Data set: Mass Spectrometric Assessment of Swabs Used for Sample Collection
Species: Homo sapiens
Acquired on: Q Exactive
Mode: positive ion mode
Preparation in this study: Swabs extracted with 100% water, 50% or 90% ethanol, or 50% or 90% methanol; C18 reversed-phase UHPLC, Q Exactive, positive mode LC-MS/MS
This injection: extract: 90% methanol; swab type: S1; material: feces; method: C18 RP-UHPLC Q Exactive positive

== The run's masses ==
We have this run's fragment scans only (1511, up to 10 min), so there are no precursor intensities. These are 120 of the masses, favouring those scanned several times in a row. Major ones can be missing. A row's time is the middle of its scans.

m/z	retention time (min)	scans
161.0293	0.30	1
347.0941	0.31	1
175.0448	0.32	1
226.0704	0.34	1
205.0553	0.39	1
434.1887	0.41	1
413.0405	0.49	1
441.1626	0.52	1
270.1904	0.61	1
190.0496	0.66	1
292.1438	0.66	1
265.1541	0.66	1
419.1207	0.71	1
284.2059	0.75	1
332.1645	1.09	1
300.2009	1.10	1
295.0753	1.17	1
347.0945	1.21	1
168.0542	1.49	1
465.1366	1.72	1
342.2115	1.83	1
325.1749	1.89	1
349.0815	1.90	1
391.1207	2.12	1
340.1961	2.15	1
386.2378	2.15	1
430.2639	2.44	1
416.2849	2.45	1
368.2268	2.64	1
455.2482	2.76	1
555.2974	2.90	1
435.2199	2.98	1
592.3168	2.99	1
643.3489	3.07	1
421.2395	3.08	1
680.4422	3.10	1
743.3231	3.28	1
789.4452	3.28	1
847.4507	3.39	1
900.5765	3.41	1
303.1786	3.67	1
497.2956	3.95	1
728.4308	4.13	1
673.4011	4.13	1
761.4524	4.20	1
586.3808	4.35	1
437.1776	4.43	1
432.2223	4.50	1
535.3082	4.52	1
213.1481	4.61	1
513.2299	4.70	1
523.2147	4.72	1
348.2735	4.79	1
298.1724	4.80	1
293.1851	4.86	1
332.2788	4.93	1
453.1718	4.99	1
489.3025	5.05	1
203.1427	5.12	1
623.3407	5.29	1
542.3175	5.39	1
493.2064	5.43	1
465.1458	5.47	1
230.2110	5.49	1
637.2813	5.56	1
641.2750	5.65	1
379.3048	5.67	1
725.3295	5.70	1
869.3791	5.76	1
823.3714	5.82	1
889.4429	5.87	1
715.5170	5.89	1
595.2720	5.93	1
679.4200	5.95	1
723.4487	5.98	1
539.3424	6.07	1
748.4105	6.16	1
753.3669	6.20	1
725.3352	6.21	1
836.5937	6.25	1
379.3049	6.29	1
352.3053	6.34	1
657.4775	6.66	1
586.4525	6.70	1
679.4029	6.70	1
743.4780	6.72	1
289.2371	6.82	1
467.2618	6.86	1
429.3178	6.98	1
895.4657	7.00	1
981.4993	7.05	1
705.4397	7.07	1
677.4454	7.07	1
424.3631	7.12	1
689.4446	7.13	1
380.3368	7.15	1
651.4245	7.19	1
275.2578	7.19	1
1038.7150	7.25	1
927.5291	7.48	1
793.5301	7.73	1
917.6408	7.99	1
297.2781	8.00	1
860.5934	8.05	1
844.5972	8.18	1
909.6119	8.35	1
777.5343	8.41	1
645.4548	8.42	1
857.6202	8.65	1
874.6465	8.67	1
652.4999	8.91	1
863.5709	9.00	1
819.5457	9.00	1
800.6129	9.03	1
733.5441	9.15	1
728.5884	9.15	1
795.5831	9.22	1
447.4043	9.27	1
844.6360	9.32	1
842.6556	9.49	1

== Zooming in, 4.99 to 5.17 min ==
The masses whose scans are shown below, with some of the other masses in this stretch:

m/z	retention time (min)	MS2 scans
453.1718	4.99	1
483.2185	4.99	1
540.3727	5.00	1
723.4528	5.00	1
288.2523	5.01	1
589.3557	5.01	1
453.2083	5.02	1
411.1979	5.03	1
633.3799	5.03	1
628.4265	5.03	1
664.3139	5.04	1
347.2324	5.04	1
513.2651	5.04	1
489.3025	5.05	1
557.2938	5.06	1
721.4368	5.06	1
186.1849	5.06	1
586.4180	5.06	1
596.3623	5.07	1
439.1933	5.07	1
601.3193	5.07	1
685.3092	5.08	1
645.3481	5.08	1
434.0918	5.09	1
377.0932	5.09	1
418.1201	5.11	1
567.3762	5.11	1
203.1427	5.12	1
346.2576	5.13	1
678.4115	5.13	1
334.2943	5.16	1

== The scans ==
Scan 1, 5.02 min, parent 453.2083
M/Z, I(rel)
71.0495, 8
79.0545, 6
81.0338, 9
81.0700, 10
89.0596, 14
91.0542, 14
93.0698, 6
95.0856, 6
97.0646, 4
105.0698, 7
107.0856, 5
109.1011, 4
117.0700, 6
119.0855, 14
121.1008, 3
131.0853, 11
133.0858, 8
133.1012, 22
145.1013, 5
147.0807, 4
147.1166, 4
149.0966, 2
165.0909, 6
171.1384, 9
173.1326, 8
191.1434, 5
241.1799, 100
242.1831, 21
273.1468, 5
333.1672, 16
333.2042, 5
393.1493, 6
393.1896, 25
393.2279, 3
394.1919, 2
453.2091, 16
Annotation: Small ions: 119.0855 C9H11+, 91.0542 C7H7+, 89.0596 C4H9O2+, 81.0700 C6H9+, 81.0338 C5H5O+. Tentative formulas, best first: C21H34NaO9+ 0.25. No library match.

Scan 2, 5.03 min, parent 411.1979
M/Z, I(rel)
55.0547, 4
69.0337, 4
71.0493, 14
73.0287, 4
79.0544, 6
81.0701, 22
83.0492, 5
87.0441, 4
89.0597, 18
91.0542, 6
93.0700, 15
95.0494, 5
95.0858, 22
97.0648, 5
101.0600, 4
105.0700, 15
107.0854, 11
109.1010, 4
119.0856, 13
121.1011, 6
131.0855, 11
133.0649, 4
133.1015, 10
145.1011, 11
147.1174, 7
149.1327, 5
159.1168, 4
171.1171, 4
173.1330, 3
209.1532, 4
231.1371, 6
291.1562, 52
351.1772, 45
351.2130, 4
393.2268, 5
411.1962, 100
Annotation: Precursor loses C2H4O2 to 351.1772. Small ions: 105.0700 C8H9+, 95.0858 C7H11+, 93.0700 C7H9+, 89.0597 C4H9O2+, 81.0701 C6H9+. Often a marker: 89.0597 (polyethylene glycol unit); isomers are possible. Tentative formulas, best first: C19H32NaO8+ 0.15. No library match. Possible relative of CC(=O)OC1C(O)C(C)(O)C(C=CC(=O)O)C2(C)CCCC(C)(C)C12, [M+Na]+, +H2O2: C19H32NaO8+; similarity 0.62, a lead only.

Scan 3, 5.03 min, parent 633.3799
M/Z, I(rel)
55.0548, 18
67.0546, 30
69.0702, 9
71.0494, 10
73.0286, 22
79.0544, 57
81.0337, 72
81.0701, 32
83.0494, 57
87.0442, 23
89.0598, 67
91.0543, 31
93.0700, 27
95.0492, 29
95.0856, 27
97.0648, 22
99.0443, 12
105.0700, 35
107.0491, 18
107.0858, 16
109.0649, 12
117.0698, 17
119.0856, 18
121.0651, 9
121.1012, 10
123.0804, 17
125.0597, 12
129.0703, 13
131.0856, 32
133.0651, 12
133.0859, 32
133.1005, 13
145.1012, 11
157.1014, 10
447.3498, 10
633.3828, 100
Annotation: Likely formula C30H58O12 ([M+Na]+, ion C30H58NaO12+). This ion alone may not settle the call.

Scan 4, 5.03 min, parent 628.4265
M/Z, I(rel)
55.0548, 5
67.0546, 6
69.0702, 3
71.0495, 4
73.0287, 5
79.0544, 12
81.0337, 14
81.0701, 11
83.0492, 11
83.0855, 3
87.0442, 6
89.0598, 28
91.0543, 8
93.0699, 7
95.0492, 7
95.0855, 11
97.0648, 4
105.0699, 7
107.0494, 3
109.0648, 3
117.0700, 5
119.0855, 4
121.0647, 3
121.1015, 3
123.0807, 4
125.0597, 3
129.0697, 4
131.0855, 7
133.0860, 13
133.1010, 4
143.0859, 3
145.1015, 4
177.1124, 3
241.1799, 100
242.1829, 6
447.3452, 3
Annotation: Appears at about the same time as scan 3, and the two masses fit one molecule, C30H58O12, as [M+Na]+ there and [M+NH4]+ here. So this ion is probably C30H62NO12+.

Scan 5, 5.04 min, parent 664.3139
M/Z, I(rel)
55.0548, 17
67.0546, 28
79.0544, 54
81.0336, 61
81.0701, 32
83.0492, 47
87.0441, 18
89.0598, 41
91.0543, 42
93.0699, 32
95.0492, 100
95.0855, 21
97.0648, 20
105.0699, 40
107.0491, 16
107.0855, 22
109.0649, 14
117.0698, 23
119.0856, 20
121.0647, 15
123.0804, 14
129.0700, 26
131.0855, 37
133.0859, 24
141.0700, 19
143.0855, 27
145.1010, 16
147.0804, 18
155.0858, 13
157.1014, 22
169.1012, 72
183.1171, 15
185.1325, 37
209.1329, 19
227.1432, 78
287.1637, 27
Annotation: Likely formula C30H46O15 ([M+NH4]+, ion C30H50NO15+).

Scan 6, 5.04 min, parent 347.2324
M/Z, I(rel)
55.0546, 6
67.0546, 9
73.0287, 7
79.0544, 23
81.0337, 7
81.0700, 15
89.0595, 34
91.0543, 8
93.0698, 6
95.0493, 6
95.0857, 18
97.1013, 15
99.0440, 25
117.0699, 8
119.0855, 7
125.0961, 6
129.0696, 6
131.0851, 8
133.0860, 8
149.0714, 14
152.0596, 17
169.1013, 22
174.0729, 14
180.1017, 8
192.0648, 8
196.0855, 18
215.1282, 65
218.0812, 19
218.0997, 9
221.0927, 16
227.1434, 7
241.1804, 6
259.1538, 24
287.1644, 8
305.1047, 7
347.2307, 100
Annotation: Small ions: 169.1013 C13H13+, 99.0440 C5H7O2+, 95.0857 C7H11+, 89.0595 C4H9O2+, 79.0544 C6H7+. Often a marker: 89.0595 (polyethylene glycol unit); isomers are possible. No confident formula. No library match.

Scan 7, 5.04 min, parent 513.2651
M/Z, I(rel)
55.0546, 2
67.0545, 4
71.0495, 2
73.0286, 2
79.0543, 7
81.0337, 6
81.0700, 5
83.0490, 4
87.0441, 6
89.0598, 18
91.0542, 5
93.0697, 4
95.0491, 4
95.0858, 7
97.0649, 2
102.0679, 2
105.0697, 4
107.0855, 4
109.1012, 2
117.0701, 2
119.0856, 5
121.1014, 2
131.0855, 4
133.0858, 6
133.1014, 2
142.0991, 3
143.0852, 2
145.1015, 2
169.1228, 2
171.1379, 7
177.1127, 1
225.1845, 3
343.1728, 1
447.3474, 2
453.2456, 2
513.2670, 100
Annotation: Precursor loses C2H4O2 to 453.2456. Tentative composition C25H38N4NaO6+. The call may need more than this one scan.

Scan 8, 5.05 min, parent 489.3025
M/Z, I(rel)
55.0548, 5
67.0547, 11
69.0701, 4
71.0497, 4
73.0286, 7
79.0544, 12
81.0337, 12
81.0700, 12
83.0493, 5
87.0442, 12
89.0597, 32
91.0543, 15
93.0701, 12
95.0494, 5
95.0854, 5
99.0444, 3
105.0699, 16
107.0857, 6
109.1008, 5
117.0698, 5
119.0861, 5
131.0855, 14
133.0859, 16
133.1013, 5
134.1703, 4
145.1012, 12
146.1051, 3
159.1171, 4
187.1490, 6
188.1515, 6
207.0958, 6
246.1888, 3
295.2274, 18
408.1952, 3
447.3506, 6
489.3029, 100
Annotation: Small ions: 145.1012 C11H13+, 105.0699 C8H9+, 91.0543 C7H7+, 89.0597 C4H9O2+, 81.0337 C5H5O+. Often a marker: 91.0543 (benzyl or tropylium), 89.0597 (polyethylene glycol unit); isomers are possible. No confident formula. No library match.

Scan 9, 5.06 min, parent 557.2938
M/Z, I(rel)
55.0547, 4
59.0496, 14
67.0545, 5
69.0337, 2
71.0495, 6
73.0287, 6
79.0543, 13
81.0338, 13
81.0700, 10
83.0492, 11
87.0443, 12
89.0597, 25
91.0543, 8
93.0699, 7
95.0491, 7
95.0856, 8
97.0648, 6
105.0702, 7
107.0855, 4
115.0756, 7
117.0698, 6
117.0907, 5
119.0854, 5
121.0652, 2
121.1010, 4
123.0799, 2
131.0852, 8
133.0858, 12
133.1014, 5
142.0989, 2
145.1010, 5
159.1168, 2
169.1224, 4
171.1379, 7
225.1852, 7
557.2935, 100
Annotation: Tentative composition C28H45O11+. A better scan would help confirm this.

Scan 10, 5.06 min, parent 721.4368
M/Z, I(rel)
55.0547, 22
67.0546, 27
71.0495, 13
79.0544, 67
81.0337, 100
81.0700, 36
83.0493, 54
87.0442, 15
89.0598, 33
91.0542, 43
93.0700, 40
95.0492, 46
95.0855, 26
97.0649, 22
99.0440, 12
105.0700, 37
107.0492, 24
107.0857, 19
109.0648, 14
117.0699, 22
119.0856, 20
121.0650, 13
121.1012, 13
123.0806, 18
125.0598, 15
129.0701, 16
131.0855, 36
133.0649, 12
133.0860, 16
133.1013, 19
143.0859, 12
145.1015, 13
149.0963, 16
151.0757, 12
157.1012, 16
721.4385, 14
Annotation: Small ions: 95.0492 C6H7O+, 91.0542 C7H7+, 83.0493 C5H7O+, 81.0337 C5H5O+, 79.0544 C6H7+. Often a marker: 91.0542 (benzyl or tropylium); isomers are possible. Tentative formulas, best first: C36H65O14+ 0.55. If right, neutral C36H64O14, [M+H]+. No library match.

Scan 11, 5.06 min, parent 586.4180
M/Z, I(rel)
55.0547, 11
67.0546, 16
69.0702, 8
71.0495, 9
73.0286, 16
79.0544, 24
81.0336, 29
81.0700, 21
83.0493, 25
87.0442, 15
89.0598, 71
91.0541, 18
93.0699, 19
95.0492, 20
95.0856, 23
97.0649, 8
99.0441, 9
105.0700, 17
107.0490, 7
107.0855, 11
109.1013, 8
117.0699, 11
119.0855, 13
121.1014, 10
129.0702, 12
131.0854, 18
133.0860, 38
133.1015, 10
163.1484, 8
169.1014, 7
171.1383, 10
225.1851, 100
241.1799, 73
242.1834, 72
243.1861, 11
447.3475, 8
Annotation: Small ions: 95.0856 C7H11+, 89.0598 C4H9O2+, 83.0493 C5H7O+, 81.0336 C5H5O+, 79.0544 C6H7+. Often a marker: 89.0598 (polyethylene glycol unit); isomers are possible. No confident formula. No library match.

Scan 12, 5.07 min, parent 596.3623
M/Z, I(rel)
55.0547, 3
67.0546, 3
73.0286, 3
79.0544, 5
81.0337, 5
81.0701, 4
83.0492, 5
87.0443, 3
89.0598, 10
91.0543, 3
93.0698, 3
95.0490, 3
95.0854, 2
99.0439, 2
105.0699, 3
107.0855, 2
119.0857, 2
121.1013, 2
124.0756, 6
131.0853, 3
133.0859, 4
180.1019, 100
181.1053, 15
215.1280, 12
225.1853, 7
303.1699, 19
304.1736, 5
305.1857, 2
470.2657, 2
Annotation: Tentative composition C28H54NO12+. A better scan would help confirm this.

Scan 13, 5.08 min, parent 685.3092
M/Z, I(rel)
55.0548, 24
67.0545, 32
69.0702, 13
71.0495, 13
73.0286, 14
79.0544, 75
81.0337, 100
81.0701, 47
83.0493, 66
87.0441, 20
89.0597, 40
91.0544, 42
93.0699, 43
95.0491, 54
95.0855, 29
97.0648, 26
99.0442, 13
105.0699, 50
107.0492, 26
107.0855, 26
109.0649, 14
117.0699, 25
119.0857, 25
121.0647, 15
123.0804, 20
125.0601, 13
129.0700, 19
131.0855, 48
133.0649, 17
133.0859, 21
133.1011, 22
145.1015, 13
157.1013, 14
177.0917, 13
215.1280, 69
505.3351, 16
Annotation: Small ions: 105.0699 C8H9+, 95.0491 C6H7O+, 83.0493 C5H7O+, 81.0337 C5H5O+, 79.0544 C6H7+. No confident formula. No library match.

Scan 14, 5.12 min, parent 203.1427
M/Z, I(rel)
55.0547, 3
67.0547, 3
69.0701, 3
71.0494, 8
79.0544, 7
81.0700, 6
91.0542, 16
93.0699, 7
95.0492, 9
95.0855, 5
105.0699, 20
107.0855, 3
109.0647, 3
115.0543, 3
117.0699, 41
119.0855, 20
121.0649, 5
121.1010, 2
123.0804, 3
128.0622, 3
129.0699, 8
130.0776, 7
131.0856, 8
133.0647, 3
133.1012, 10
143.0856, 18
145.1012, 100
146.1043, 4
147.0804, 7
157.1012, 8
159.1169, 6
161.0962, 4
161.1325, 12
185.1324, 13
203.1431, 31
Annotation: The ion is C14H19O+.

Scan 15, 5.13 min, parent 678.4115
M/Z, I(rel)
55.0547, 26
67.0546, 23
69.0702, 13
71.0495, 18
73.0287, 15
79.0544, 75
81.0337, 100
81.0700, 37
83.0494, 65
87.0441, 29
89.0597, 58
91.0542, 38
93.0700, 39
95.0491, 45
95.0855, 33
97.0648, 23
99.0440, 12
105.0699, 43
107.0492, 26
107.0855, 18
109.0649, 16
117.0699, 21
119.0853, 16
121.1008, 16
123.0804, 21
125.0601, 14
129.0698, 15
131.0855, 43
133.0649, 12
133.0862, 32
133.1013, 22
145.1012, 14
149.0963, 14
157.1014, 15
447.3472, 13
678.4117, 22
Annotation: Small ions: 95.0491 C6H7O+, 89.0597 C4H9O2+, 83.0494 C5H7O+, 81.0337 C5H5O+, 79.0544 C6H7+. Often a marker: 89.0597 (polyethylene glycol unit); isomers are possible. Tentative formulas, best first: C37H61NO8P+ 0.54. If right, neutral C37H60NO8P, [M+H]+. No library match.

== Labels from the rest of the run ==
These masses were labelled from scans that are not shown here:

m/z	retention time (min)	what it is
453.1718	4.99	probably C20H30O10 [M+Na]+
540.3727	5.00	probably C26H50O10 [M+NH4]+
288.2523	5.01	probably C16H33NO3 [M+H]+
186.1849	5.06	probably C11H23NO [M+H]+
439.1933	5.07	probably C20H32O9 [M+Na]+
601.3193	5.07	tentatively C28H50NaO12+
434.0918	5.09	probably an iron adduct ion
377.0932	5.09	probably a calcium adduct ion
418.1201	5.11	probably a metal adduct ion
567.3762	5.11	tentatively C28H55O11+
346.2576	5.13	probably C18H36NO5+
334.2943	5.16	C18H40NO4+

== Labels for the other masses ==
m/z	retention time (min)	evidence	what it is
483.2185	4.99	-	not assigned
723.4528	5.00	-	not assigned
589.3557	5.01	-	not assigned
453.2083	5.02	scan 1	not assigned
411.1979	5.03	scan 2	not assigned
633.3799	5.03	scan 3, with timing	probably [M+Na]+ of the molecule that gives 628.4265 (C30H58O12)
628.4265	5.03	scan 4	probably C30H58O12 [M+NH4]+
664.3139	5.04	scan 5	probably C30H46O15 [M+NH4]+
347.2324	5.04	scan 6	not assigned
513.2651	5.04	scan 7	tentatively C25H38N4NaO6+
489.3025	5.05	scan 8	not assigned
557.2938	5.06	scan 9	tentatively C28H45O11+
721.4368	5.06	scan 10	not assigned
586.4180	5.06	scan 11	not assigned
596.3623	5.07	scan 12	tentatively C28H54NO12+
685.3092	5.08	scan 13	not assigned
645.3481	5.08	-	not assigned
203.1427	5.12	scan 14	C14H19O+
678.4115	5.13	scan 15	not assigned

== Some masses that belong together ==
- At 5.03 min, 2 masses probably come from one molecule, C30H58O12: 628.4265 [M+NH4]+ and 633.3799 [M+Na]+.